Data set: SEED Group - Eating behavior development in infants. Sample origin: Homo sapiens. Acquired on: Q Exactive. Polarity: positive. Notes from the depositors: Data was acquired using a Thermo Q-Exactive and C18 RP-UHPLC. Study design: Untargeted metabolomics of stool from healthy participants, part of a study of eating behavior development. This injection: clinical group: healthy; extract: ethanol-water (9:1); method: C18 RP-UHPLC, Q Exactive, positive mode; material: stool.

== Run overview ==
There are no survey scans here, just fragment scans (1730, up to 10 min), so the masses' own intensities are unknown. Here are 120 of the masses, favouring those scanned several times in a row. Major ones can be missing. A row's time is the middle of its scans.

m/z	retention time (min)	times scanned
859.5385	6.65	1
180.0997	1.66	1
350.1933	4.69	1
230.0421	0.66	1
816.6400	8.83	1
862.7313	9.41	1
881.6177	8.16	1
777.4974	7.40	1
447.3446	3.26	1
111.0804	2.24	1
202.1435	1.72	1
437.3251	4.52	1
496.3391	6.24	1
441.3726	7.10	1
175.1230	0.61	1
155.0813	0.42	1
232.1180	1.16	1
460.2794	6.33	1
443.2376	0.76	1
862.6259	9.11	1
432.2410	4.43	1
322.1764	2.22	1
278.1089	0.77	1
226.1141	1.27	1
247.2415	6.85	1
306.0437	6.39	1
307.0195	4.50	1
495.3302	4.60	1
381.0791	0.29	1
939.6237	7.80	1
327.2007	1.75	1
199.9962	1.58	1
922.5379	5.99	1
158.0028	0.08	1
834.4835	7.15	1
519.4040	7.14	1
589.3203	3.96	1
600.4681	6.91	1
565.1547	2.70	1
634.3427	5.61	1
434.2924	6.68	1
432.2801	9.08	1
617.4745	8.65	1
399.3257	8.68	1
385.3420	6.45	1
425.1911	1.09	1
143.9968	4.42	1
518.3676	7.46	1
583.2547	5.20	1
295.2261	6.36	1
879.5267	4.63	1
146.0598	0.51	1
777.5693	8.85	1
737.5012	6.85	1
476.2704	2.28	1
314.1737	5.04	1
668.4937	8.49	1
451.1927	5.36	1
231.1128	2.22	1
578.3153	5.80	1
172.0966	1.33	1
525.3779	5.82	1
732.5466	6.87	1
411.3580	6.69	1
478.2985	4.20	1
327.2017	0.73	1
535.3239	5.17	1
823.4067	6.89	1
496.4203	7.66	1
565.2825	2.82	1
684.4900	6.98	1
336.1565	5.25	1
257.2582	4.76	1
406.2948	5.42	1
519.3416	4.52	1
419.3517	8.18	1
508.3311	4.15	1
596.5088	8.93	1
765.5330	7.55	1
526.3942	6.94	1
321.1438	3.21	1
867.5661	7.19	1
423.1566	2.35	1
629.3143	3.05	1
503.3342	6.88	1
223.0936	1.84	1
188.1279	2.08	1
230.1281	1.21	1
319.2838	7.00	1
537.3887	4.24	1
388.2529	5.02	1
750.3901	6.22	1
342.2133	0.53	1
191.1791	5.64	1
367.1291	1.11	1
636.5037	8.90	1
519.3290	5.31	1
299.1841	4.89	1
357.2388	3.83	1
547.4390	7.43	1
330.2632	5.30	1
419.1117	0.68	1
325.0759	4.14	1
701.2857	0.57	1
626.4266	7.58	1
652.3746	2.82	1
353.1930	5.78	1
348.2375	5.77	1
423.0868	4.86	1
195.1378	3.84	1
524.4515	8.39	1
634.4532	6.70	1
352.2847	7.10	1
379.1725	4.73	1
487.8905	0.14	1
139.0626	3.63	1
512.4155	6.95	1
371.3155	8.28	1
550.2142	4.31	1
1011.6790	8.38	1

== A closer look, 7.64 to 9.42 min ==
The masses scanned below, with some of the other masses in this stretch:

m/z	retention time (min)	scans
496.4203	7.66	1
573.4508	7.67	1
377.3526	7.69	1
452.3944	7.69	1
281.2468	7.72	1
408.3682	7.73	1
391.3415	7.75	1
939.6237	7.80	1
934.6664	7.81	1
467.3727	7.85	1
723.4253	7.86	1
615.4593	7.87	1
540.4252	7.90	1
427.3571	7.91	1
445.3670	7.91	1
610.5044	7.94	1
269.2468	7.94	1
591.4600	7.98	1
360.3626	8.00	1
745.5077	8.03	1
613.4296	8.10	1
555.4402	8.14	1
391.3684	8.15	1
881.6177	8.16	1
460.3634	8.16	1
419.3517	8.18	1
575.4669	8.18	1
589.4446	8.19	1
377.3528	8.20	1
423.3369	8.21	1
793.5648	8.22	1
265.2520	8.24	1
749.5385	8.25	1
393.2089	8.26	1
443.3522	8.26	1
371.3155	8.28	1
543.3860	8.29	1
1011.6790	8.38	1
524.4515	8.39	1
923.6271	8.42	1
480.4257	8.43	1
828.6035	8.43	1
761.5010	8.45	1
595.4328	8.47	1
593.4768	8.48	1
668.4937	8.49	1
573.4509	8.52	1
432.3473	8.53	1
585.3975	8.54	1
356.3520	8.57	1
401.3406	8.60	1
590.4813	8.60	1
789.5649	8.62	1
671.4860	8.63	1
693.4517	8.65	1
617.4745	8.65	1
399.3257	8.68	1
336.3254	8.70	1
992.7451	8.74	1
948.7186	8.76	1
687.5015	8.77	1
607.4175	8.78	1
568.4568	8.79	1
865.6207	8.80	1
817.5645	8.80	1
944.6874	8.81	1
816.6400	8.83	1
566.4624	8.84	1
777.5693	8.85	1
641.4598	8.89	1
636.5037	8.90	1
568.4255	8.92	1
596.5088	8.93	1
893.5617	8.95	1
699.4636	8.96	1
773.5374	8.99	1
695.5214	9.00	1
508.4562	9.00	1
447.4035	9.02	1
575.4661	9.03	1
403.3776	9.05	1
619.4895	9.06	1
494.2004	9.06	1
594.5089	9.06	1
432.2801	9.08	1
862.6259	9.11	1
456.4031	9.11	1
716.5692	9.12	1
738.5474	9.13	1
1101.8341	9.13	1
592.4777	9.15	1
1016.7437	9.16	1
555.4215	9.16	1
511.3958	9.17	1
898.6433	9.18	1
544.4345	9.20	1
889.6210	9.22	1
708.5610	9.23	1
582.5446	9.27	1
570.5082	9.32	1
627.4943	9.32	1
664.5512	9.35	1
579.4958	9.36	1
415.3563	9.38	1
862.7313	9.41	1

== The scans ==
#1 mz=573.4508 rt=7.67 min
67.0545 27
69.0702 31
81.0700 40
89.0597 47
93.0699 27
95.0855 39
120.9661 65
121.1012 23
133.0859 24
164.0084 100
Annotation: By mass alone: 95.0855 C7H11+, 93.0699 C7H9+, 89.0597 C4H9O2+, 81.0700 C6H9+, 69.0702 C5H9+, 67.0545 C5H7+.

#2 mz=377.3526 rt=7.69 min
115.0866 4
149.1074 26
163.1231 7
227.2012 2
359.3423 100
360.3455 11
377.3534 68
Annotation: C24H45N2O+; most likely C24H44N2O as [M+H]+. No structure assigned.
Annotated peaks: 115.0866: C5H11N2O+; 149.1074: C9H13N2+; 163.1231: C10H15N2+; 359.3423: C24H43N2+ (H2O lost); 377.3534: C24H45N2O+ precursor

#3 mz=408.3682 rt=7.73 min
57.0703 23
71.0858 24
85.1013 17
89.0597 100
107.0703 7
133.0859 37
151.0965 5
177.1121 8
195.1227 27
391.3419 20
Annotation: Tentatively 2-[2-[2-(2-tetradecoxyethoxy)ethoxy]ethoxy]ethanol, CCCCCCCCCCCCCCOCCOCCOCCOCCO or a related isomer (C22H46O5, [M+NH4]+). Class: Organooxygen compounds.
Annotated peaks: 57.0703: C4H9+; 71.0858: C5H11+; 85.1013: C6H13+; 107.0703: C4H11O3+; 151.0965: C6H15O4+; 195.1227: C8H19O5+; 391.3419: C22H47O5+ (NH3 lost)

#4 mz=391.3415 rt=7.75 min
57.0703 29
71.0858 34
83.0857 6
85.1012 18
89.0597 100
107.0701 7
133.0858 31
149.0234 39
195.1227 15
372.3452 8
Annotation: Appears at about the same time as scan 3, and the two masses fit one molecule, C22H46O5, as [M+NH4]+ there and [M+H]+ here. That would make the ion C22H47O5+.
Annotated peaks: 57.0703: C4H9+; 71.0858: C5H11+; 83.0857: C6H11+; 85.1012: C6H13+; 107.0701: C4H11O3+; 195.1227: C8H19O5+

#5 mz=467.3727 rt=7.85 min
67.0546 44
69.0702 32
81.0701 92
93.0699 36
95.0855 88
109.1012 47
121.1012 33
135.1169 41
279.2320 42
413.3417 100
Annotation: Composition C28H51O5+; not identified further.
Annotated peaks: 67.0546: C5H7+; 69.0702: C5H9+; 81.0701: C6H9+; 93.0699: C7H9+; 95.0855: C7H11+; 109.1012: C8H13+; 135.1169: C10H15+; 279.2320: C18H31O2+; 413.3417: C28H45O2+ (3 H2O lost)

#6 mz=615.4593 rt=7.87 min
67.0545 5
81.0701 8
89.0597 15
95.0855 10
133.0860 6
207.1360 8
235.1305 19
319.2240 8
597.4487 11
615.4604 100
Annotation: C36H64NaO6+; most likely C36H64O6 as [M+Na]+. No structure assigned.
Annotated peaks: 67.0545: C5H7+; 81.0701: C6H9+; 95.0855: C7H11+; 207.1360: C11H20NaO2+; 235.1305: C12H20NaO3+; 319.2240: C18H32NaO3+; 597.4487: C36H62NaO5+ (H2O lost); 615.4604: C36H64NaO6+ precursor

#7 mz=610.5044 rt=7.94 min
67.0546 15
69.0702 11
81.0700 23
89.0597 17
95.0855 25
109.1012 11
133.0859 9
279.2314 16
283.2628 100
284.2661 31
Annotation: Elutes with scan 6, and together they fit one molecule, C36H64O6, as [M+Na]+ there and [M+NH4]+ here. That would make the ion C36H68NO6+.
Annotated peaks: 67.0546: C5H7+; 69.0702: C5H9+; 81.0700: C6H9+; 95.0855: C7H11+; 109.1012: C8H13+; 279.2314: C18H31O2+; 283.2628: C18H35O2+

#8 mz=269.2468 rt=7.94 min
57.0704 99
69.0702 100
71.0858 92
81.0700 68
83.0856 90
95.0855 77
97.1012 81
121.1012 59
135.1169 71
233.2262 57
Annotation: Composition C17H33O2+; not identified further. Class: Fatty Acyls.
Possible structures for C17H34O3 [M+H-H2O]+ (probability): methyl 7-hydroxyhexadecanoate, CCCCCCCCCC(O)CCCCCC(=O)OC: 0.07; methyl 10-hydroxyhexadecanoate, CCCCCCC(O)CCCCCCCCC(=O)OC: 0.07; methyl 8-hydroxyhexadecanoate, CCCCCCCCC(O)CCCCCCC(=O)OC: 0.06; methyl 6-hydroxyhexadecanoate, CCCCCCCCCCC(O)CCCCC(=O)OC: 0.05; methyl 9-hydroxyhexadecanoate, CCCCCCCC(O)CCCCCCCC(=O)OC: 0.03; something else: 0.72
Annotated peaks: 57.0704: C4H9+; 69.0702: C5H9+; 71.0858: C5H11+; 81.0700: C6H9+; 83.0856: C6H11+; 95.0855: C7H11+; 97.1012: C7H13+; 135.1169: C10H15+; 233.2262: C17H29+ (2 H2O lost)

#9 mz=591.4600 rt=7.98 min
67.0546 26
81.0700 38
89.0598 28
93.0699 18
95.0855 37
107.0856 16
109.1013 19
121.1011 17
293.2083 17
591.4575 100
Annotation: By mass alone: 109.1013 C8H13+, 107.0856 C8H11+, 95.0855 C7H11+, 93.0699 C7H9+, 89.0598 C4H9O2+, 81.0700 C6H9+, 67.0546 C5H7+. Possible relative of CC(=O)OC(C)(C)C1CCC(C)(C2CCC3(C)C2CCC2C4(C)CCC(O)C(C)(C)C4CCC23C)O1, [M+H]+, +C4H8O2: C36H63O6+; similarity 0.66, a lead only.

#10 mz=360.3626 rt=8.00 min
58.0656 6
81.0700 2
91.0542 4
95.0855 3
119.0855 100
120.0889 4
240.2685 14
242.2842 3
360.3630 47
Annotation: Tentatively (4-ethylphenyl)methyl-dimethyl-tetradecylazanium, CCCCCCCCCCCCCC[N+](C)(C)Cc1ccc(CC)cc1 or a related isomer (C25H46N, [M]+).
Possible structures for C25H46N [M]+ (probability): (4-ethylphenyl)methyl-dimethyl-tetradecylazanium, CCCCCCCCCCCCCC[N+](C)(C)Cc1ccc(CC)cc1: 0.48; something else: 0.52
Annotated peaks: 58.0656: C3H8N+; 91.0542: C7H7+; 119.0855: C9H11+; 240.2685: C16H34N+; 360.3630: C25H46N+ precursor

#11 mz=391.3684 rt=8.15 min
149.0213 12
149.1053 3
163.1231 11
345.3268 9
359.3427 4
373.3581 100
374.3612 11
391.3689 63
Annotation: Tentative composition C25H47N2O+.
Annotated peaks: 163.1231: C10H15N2+; 345.3268: C23H41N2+ (C2H6O lost); 373.3581: C25H45N2+ (H2O lost); 391.3689: C25H47N2O+ precursor

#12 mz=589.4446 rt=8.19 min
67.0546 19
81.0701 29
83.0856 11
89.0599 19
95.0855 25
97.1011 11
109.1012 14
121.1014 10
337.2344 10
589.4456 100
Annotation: Level 3: related to the [M+H-H2O]+ ion of Protopanaxadiol, CC(C)=CCCC(C)(O)C1CCC2(C)C1C(O)CC1C3(C)CCC(O)C(C)(C)C3CCC12C, with +C6H10O4 (+146.0579 Da). Ion formula C36H61O6+. The link is tentative.
Annotated peaks: 67.0546: C5H7+; 81.0701: C6H9+; 83.0856: C6H11+; 95.0855: C7H11+; 97.1011: C7H13+; 109.1012: C8H13+; 589.4456: C36H61O6+ precursor

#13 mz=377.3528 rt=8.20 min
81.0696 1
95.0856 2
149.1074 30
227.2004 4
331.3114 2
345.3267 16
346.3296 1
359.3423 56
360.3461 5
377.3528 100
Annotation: C24H45N2O+; most likely C24H44N2O as [M+H]+. No structure assigned.
Annotated peaks: 149.1074: C9H13N2+; 345.3267: C23H41N2+ (CH4O lost); 359.3423: C24H43N2+ (H2O lost); 377.3528: C24H45N2O+ precursor

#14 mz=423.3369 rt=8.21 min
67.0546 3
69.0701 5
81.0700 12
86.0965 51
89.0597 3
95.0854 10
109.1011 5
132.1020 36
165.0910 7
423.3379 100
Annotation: By mass alone: 132.1020 C6H14NO2+, 109.1011 C8H13+, 95.0854 C7H11+, 89.0597 C4H9O2+, 86.0965 C5H12N+, 81.0700 C6H9+, 69.0701 C5H9+, 67.0546 C5H7+.

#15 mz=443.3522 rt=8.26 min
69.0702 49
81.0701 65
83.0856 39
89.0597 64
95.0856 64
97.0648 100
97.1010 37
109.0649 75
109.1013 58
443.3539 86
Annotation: C29H47O3+; most likely C29H46O3 as [M+H]+. No structure assigned. Class: Steroids and steroid derivatives. A better scan would help confirm this.
Possible structures for C29H46O3 [M+H]+ (probability): C=CC(CCC(C)C1CCC2C3CCC4=CC(=O)CCC4(C)C3CCC12C)(OO)C(C)C: 0.23; CC12CCC(=O)C=C1CCC1C2CCC2(C)C(CCCCCCCCCC(=O)O)CCC12: 0.03; Testosterone decanoate, CCCCCCCCCC(=O)OC1CCC2C3CCC4=CC(=O)CCC4(C)C3CCC12C: 0.03; CCC(CCC(C)C1CCC2C3CCC4=CC(=O)CCC4(C)C3CCC12C)C(C)C(=O)O: 0.03; something else: 0.68
Annotated peaks: 69.0702: C5H9+; 81.0701: C6H9+; 83.0856: C6H11+; 95.0856: C7H11+; 97.0648: C6H9O+; 97.1010: C7H13+; 109.0649: C7H9O+; 109.1013: C8H13+; 443.3539: C29H47O3+ precursor

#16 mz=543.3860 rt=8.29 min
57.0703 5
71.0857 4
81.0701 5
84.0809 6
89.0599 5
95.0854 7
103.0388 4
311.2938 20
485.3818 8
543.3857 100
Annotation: By mass alone: 103.0388 C4H7O3+, 95.0854 C7H11+, 89.0599 C4H9O2+, 84.0809 C5H10N+, 81.0701 C6H9+, 71.0857 C5H11+, 57.0703 C4H9+.

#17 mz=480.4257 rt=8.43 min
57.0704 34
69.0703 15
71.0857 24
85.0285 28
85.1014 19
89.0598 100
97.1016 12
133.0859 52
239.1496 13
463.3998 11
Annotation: C26H58NO6+; most likely C26H54O6 as [M+NH4]+. No structure assigned. Class: Organooxygen compounds.
Possible structures for C26H54O6 [M+NH4]+ (probability): 2-[2-[2-[2-(2-hexadecoxyethoxy)ethoxy]ethoxy]ethoxy]ethanol, CCCCCCCCCCCCCCCCOCCOCCOCCOCCOCCO: 0.48; something else: 0.52
Annotated peaks: 57.0704: C4H9+; 69.0703: C5H9+; 71.0857: C5H11+; 85.0285: C4H5O2+; 85.1014: C6H13+; 97.1016: C7H13+; 239.1496: C10H23O6+; 463.3998: C26H55O6+ (NH3 lost)

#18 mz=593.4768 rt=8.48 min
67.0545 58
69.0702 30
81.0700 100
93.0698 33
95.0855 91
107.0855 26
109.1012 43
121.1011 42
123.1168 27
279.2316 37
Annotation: Composition C36H65O6+; not identified further. Class: Fatty Acyls.
Annotated peaks: 67.0545: C5H7+; 69.0702: C5H9+; 81.0700: C6H9+; 93.0698: C7H9+; 95.0855: C7H11+; 107.0855: C8H11+; 109.1012: C8H13+; 123.1168: C9H15+; 279.2316: C18H31O2+

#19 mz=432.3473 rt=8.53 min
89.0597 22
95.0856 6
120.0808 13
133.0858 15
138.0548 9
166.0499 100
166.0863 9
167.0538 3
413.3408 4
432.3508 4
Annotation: Tentatively N-Stearoyl phenylalanine, CCCCCCCCCCCCCCCCCC(=O)NC(Cc1ccccc1)C(=O)O or a related isomer (C27H45NO3, [M+H]+). Class: Carboxylic acids and derivatives. A better scan would help confirm this.
Annotated peaks: 95.0856: C7H11+; 120.0808: C8H10N+; 138.0548: C7H8NO2+; 166.0499: C8H8NO3+; 166.0863: C9H12NO2+; 432.3508: C27H46NO3+ precursor

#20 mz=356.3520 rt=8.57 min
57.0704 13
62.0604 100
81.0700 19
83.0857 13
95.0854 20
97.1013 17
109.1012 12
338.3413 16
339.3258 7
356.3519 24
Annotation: Lipid: NAE 20:0 (C22H45NO2, [M+H]+). The spectrum gives chain length, not branching or attachment site.
Annotated peaks: 57.0704: C4H9+; 62.0604: C2H8NO+; 81.0700: C6H9+; 83.0857: C6H11+; 95.0854: C7H11+; 97.1013: C7H13+; 109.1012: C8H13+; 338.3413: C22H44NO+ (H2O lost); 339.3258: C22H43O2+ (NH3 lost); 356.3519: C22H46NO2+ precursor

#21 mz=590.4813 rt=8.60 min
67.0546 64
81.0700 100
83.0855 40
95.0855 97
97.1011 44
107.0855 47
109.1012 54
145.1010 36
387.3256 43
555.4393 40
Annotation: Tentative composition C33H68NO5S+. A better scan would help confirm this.
Annotated peaks: 67.0546: C5H7+; 81.0700: C6H9+; 83.0855: C6H11+; 95.0855: C7H11+; 97.1011: C7H13+; 107.0855: C8H11+; 109.1012: C8H13+; 145.1010: C11H13+

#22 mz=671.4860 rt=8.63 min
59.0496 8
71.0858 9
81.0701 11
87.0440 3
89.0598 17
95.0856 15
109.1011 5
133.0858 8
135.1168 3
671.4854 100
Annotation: By mass alone: 135.1168 C10H15+, 109.1011 C8H13+, 95.0856 C7H11+, 89.0598 C4H9O2+, 87.0440 C4H7O2+, 81.0701 C6H9+, 71.0858 C5H11+, 59.0496 C3H7O+.

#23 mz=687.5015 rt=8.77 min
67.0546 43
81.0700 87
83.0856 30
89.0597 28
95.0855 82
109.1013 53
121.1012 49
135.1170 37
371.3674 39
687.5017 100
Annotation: Tentative formulas, best first: C38H71O10+, score 0.52. The first would be C38H70O10 as [M+H]+. Assuming C38H71O10+: fragments: 371.3674 C27H47+, 135.1170 C10H15+, 109.1013 C8H13+, 95.0855 C7H11+, 83.0856 C6H11+, 81.0700 C6H9+, 67.0546 C5H7+.

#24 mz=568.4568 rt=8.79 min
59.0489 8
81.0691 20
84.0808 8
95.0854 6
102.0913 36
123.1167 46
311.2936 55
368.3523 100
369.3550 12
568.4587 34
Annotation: C33H62NO6+; most likely C33H61NO6 as [M+H]+. No structure assigned. Class: Fatty Acyls.
Possible structures for C33H61NO6 [M+H]+ (probability): CCCCCCCCCCCCCCCCCC(=O)OCCN1C(C)(C)CC(OC(=O)CCC(=O)O)CC1(C)C (in silico): 0.22; something else: 0.78
Annotated peaks: 59.0489: C3H7O+; 81.0691: C6H9+; 84.0808: C5H10N+; 95.0854: C7H11+; 102.0913: C5H12NO+; 123.1167: C9H15+; 311.2936: C20H39O2+; 368.3523: C23H46NO2+; 568.4587: C33H62NO6+ precursor

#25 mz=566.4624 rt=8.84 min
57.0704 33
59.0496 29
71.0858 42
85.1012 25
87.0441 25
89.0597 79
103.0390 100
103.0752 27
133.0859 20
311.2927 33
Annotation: C30H64NO8+; most likely C30H60O8 as [M+NH4]+. No structure assigned.
Possible structures for C30H60O8 [M+NH4]+ (probability): CCCCCCCCCCCCCCCCCCOCCOCCOCCOCCOCCOCC(=O)O: 0.44; CC(C)CCCCCCCCCCCCCCCOCCOCCOCCOCCOCCOCC(=O)O: 0.09; something else: 0.47
Annotated peaks: 57.0704: C4H9+; 59.0496: C3H7O+; 71.0858: C5H11+; 85.1012: C6H13+; 87.0441: C4H7O2+; 103.0390: C4H7O3+; 103.0752: C5H11O2+

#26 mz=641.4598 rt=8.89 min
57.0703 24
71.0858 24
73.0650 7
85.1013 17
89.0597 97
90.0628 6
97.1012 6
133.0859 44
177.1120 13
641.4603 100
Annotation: C34H66NaO9+; most likely C34H66O9 as [M+Na]+. No structure assigned. This ion alone may not settle the call.
Annotated peaks: 57.0703: C4H9+; 71.0858: C5H11+; 73.0650: C4H9O+; 85.1013: C6H13+; 97.1012: C7H13+; 641.4603: C34H66NaO9+ precursor

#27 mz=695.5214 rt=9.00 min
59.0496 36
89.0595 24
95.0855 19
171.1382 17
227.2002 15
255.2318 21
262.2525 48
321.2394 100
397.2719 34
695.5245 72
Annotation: Tentative composition C42H72NaO6+. A better scan would help confirm this.
Annotated peaks: 59.0496: C3H7O+; 95.0855: C7H11+; 171.1382: C10H19O2+; 227.2002: C14H27O2+; 255.2318: C16H31O2+; 321.2394: C18H34NaO3+; 695.5245: C42H72NaO6+ precursor

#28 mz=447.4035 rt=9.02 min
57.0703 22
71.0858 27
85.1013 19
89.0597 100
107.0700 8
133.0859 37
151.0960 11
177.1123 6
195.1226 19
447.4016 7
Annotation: Tentatively 2-[2-[2-(2-octadecoxyethoxy)ethoxy]ethoxy]ethanol, CCCCCCCCCCCCCCCCCCOCCOCCOCCOCCO or a related isomer (C26H54O5, [M+H]+). Class: Organooxygen compounds.
Annotated peaks: 57.0703: C4H9+; 71.0858: C5H11+; 85.1013: C6H13+; 107.0700: C4H11O3+; 151.0960: C6H15O4+; 195.1226: C8H19O5+; 447.4016: C26H55O5+ precursor

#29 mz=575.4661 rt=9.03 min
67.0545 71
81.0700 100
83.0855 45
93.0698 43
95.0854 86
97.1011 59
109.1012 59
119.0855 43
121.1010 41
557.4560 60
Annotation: Tentative composition C36H63O5+. Class: Glycerolipids.
Annotated peaks: 67.0545: C5H7+; 81.0700: C6H9+; 83.0855: C6H11+; 93.0698: C7H9+; 95.0854: C7H11+; 97.1011: C7H13+; 109.1012: C8H13+; 119.0855: C9H11+; 557.4560: C36H61O4+ (H2O lost)

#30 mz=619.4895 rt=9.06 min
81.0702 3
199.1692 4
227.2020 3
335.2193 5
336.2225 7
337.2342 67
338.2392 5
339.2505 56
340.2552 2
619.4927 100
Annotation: Tentative composition C36H68NaO6+.
Annotated peaks: 81.0702: C6H9+; 199.1692: C12H23O2+; 335.2193: C18H32NaO4+; 337.2342: C18H34NaO4+; 339.2505: C18H36NaO4+; 619.4927: C36H68NaO6+ precursor

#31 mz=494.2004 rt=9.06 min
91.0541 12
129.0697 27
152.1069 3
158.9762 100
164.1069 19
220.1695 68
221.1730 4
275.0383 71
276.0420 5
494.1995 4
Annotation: By mass alone: 164.1069 C10H14NO+, 129.0697 C10H9+, 91.0541 C7H7+.

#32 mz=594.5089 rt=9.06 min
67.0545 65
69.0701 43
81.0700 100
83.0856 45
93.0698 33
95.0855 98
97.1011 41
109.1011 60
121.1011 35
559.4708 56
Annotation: C36H68NO5+; most likely C36H64O5 as [M+NH4]+. No structure assigned.
Annotated peaks: 67.0545: C5H7+; 69.0701: C5H9+; 81.0700: C6H9+; 83.0856: C6H11+; 93.0698: C7H9+; 95.0855: C7H11+; 97.1011: C7H13+; 109.1011: C8H13+; 559.4708: C36H63O4+ (H2O + NH3 lost)

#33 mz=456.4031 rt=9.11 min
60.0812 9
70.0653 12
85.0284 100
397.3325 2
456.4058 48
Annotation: [M+H]+ of CAR 20:0, C27H53NO4 (rule-based lipid annotation).
Annotated peaks: 60.0812: C3H10N+; 70.0653: C4H8N+; 85.0284: C4H5O2+; 456.4058: C27H54NO4+ precursor

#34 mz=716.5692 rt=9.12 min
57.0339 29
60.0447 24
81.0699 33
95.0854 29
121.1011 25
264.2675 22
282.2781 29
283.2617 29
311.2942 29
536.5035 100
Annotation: [M+H-H2O]+ of HexCer 34:0;O4, C40H79NO10.
Annotated peaks: 57.0339: C3H5O+; 60.0447: C2H6NO+; 81.0699: C6H9+; 95.0854: C7H11+; 264.2675: C18H34N+; 282.2781: C18H36NO+; 311.2942: C20H39O2+; 536.5035: C34H66NO3+

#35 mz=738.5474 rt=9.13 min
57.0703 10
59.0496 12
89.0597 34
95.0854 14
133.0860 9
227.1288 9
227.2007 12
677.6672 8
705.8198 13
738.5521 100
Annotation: Composition C40H77NNaO9+; not identified further. This ion alone may not settle the call.
Annotated peaks: 57.0703: C4H9+; 59.0496: C3H7O+; 95.0854: C7H11+; 227.2007: C14H27O2+; 738.5521: C40H77NNaO9+ precursor

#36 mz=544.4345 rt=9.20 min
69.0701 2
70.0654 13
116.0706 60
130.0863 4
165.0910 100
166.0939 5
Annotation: Composition C34H58NO4+; not identified further. Class: Prenol lipids.
Annotated peaks: 70.0654: C4H8N+; 116.0706: C5H10NO2+; 165.0910: C10H13O2+

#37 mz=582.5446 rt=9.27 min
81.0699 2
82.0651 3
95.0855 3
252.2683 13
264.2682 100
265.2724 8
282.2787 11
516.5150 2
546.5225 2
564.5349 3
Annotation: [M+H]+ of Cer 36:1;O3, C36H71NO4.
Annotated peaks: 252.2683: C17H34N+; 264.2682: C18H34N+; 282.2787: C18H36NO+

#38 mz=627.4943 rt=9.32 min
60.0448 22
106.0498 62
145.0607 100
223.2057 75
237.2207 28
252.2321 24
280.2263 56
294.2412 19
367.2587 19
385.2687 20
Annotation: C35H67N2O7+; most likely C35H66N2O7 as [M+H]+. No structure assigned. Class: Carboxylic acids and derivatives.
Possible structures for C35H66N2O7 [M+H]+ (probability): CC(C)CCCCCCCCCCCC(=O)OC(CCCCCCCCCC(C)C)CC(=O)NCC(=O)NC(CO)C(=O)O (in silico): 0.11; CCCCCCCCCCCCCCC(=O)OC(CCCCCCC)CCCCCCC(=O)NCC(=O)NC(CO)C(=O)O: 0.07; something else: 0.82
Annotated peaks: 60.0448: C2H6NO+; 106.0498: C3H8NO3+; 145.0607: C5H9N2O3+; 223.2057: C15H27O+; 237.2207: C16H29O+; 252.2321: C16H30NO+; 280.2263: C17H30NO2+; 367.2587: C20H35N2O4+; 385.2687: C20H37N2O5+

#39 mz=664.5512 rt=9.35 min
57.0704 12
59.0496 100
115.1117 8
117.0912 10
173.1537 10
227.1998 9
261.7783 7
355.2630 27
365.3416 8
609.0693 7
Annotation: Tentative formulas, best first: C40H74NO6+, score 0.78. Assuming C40H74NO6+: assigned product ions: 365.3416 C24H45O2+, 355.2630 C24H35O2+, 227.1998 C14H27O2+, 173.1537 C10H21O2+, 117.0912 C6H13O2+, 115.1117 C7H15O+, 59.0496 C3H7O+, 57.0704 C4H9+.

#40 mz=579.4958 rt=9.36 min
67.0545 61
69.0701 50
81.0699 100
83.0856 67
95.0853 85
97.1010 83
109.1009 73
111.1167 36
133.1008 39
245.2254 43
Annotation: Tentative composition C36H67O5+. This ion alone may not settle the call.
Annotated peaks: 67.0545: C5H7+; 69.0701: C5H9+; 81.0699: C6H9+; 83.0856: C6H11+; 95.0853: C7H11+; 97.1010: C7H13+; 109.1009: C8H13+; 111.1167: C8H15+; 245.2254: C18H29+

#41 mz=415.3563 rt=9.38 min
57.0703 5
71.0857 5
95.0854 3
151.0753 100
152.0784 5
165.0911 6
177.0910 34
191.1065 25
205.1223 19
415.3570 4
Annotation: Tentative composition C28H47O2+.
Annotated peaks: 57.0703: C4H9+; 71.0857: C5H11+; 151.0753: C9H11O2+; 165.0911: C10H13O2+; 177.0910: C11H13O2+; 191.1065: C12H15O2+; 205.1223: C13H17O2+; 415.3570: C28H47O2+ precursor

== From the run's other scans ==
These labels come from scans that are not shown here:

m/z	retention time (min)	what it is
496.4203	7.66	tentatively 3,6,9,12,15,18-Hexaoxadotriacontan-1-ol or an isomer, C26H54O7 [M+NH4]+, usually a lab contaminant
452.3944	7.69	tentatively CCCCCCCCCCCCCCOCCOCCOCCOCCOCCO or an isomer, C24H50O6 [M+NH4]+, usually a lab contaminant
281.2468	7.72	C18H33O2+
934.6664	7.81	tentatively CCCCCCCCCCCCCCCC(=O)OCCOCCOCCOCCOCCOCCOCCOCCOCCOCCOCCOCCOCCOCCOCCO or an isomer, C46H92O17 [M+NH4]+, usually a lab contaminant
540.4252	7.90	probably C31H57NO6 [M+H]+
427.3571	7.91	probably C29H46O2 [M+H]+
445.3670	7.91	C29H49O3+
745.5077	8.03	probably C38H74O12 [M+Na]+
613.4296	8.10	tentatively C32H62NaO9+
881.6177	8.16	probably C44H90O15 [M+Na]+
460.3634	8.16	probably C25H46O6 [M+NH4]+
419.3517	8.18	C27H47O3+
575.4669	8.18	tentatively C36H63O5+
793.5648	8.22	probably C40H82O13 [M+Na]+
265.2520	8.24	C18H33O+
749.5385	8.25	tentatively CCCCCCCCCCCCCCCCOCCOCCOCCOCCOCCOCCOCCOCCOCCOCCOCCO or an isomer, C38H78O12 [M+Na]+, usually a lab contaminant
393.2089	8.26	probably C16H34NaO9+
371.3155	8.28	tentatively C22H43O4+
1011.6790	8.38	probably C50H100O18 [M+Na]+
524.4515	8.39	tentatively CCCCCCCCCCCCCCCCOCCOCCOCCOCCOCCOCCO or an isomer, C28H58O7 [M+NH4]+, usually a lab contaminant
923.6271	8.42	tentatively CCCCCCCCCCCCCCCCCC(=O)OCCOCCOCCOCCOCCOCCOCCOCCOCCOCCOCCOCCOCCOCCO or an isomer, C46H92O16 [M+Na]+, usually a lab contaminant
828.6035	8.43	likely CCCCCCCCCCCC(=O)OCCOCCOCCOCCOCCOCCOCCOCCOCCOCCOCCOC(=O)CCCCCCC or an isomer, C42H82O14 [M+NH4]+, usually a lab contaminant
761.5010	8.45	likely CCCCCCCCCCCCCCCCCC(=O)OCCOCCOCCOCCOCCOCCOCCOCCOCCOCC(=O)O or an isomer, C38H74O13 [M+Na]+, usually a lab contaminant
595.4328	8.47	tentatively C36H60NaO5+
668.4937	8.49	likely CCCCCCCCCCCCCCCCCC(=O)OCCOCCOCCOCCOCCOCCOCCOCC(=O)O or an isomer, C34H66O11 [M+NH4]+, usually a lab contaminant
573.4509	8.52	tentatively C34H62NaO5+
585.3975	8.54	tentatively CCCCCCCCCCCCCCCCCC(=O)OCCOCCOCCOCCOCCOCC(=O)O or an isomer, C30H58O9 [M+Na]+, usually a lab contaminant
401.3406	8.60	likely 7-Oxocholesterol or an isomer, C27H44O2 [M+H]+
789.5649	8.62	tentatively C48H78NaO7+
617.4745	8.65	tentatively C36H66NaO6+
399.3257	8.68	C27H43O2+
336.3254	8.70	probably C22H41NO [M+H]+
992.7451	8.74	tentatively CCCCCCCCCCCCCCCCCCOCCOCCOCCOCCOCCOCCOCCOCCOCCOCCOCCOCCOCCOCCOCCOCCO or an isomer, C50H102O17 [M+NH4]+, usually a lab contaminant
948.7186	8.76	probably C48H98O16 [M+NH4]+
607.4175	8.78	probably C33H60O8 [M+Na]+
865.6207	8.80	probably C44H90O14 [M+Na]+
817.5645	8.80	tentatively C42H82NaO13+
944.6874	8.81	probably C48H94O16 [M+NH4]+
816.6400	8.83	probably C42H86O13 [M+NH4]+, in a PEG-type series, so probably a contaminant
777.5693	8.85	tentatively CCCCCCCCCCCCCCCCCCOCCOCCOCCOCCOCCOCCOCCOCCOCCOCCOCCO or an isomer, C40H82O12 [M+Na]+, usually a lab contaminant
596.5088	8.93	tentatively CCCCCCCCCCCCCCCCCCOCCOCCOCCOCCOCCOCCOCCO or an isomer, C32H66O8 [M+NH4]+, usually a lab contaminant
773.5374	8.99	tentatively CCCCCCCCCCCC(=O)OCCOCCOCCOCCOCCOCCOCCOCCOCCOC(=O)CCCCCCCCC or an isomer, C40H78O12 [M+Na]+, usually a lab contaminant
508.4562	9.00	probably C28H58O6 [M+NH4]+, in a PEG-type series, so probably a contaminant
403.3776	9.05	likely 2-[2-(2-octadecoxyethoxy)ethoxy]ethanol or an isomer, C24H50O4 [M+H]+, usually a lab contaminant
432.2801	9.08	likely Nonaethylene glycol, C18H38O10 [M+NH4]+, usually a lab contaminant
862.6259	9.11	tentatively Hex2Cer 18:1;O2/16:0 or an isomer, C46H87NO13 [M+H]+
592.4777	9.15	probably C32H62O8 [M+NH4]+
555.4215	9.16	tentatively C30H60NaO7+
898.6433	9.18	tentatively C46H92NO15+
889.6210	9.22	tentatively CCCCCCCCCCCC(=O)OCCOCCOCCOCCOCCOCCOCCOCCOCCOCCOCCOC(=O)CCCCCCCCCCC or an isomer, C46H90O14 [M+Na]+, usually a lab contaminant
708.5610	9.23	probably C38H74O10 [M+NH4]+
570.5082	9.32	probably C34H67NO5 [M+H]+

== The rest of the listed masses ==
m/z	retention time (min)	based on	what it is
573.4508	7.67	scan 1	unassigned
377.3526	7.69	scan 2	probably C24H44N2O [M+H]+
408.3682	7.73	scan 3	tentatively 2-[2-[2-(2-tetradecoxyethoxy)ethoxy]ethoxy]ethanol or an isomer, C22H46O5 [M+NH4]+, usually a lab contaminant
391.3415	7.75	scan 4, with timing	probably [M+H]+ of the molecule that gives 408.3682 (C22H46O5), usually a lab contaminant
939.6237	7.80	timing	probably [M+Na]+ of the molecule that gives 934.6664 (C46H92O17), usually a lab contaminant
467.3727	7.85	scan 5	C28H51O5+
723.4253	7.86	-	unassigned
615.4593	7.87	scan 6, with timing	probably [M+Na]+ of the molecule that gives 610.5044 (C36H64O6)
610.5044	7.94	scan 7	probably C36H64O6 [M+NH4]+
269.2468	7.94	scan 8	C17H33O2+
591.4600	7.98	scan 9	unassigned
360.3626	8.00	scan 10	tentatively (4-ethylphenyl)methyl-dimethyl-tetradecylazanium or an isomer, C25H46N [M]+, usually a lab contaminant
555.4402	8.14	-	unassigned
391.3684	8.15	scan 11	tentatively C25H47N2O+
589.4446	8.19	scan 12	C36H61O6+
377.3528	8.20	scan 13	probably C24H44N2O [M+H]+
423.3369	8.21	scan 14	unassigned
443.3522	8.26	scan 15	probably C29H46O3 [M+H]+
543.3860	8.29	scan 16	unassigned
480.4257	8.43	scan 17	probably C26H54O6 [M+NH4]+, in a PEG-type series, so probably a contaminant
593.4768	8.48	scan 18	C36H65O6+
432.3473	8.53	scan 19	tentatively N-Stearoyl phenylalanine or an isomer, C27H45NO3 [M+H]+
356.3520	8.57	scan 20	NAE 20:0, C22H45NO2 [M+H]+
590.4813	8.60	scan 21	tentatively C33H68NO5S+
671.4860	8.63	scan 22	unassigned
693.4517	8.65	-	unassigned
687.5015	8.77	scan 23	unassigned
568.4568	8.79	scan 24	probably C33H61NO6 [M+H]+
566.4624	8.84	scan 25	probably C30H60O8 [M+NH4]+
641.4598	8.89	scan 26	probably C34H66O9 [M+Na]+
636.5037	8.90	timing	probably [M+NH4]+ of the molecule that gives 641.4598 (C34H66O9)
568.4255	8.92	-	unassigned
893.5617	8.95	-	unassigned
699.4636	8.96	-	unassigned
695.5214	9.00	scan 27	tentatively C42H72NaO6+
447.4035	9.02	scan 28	tentatively 2-[2-[2-(2-octadecoxyethoxy)ethoxy]ethoxy]ethanol or an isomer, C26H54O5 [M+H]+, usually a lab contaminant
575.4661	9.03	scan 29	tentatively C36H63O5+
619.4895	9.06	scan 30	tentatively C36H68NaO6+
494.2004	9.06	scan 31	unassigned
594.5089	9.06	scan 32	probably C36H64O5 [M+NH4]+
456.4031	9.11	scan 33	CAR 20:0, C27H53NO4 [M+H]+
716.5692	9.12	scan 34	HexCer 34:0;O4, C40H79NO10 [M+H-H2O]+
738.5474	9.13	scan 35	probably C40H77NNaO9+
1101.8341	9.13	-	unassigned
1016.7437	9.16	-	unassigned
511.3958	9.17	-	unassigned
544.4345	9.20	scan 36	C34H58NO4+
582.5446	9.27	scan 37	Cer 36:1;O3, C36H71NO4 [M+H]+
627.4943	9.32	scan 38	probably C35H66N2O7 [M+H]+
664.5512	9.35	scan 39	unassigned
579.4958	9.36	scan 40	tentatively C36H67O5+
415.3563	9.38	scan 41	tentatively C28H47O2+
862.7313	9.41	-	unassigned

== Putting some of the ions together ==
- At 7.73 min, 2 masses probably come from one molecule, tentatively 2-[2-[2-(2-tetradecoxyethoxy)ethoxy]ethoxy]ethanol or an isomer (C22H46O5), usually a lab contaminant: 408.3682 [M+NH4]+ and 391.3415 [M+H]+.
- At 7.81 min, 2 masses probably come from one molecule, tentatively CCCCCCCCCCCCCCCC(=O)OCCOCCOCCOCCOCCOCCOCCOCCOCCOCCOCCOCCOCCOCCOCCO or an isomer (C46H92O17), usually a lab contaminant: 934.6664 [M+NH4]+ and 939.6237 [M+Na]+.
- At 7.94 min, 2 masses probably come from one molecule, C36H64O6: 610.5044 [M+NH4]+ and 615.4593 [M+Na]+.
- At 8.89 min, 2 masses probably come from one molecule, C34H66O9: 641.4598 [M+Na]+ and 636.5037 [M+NH4]+.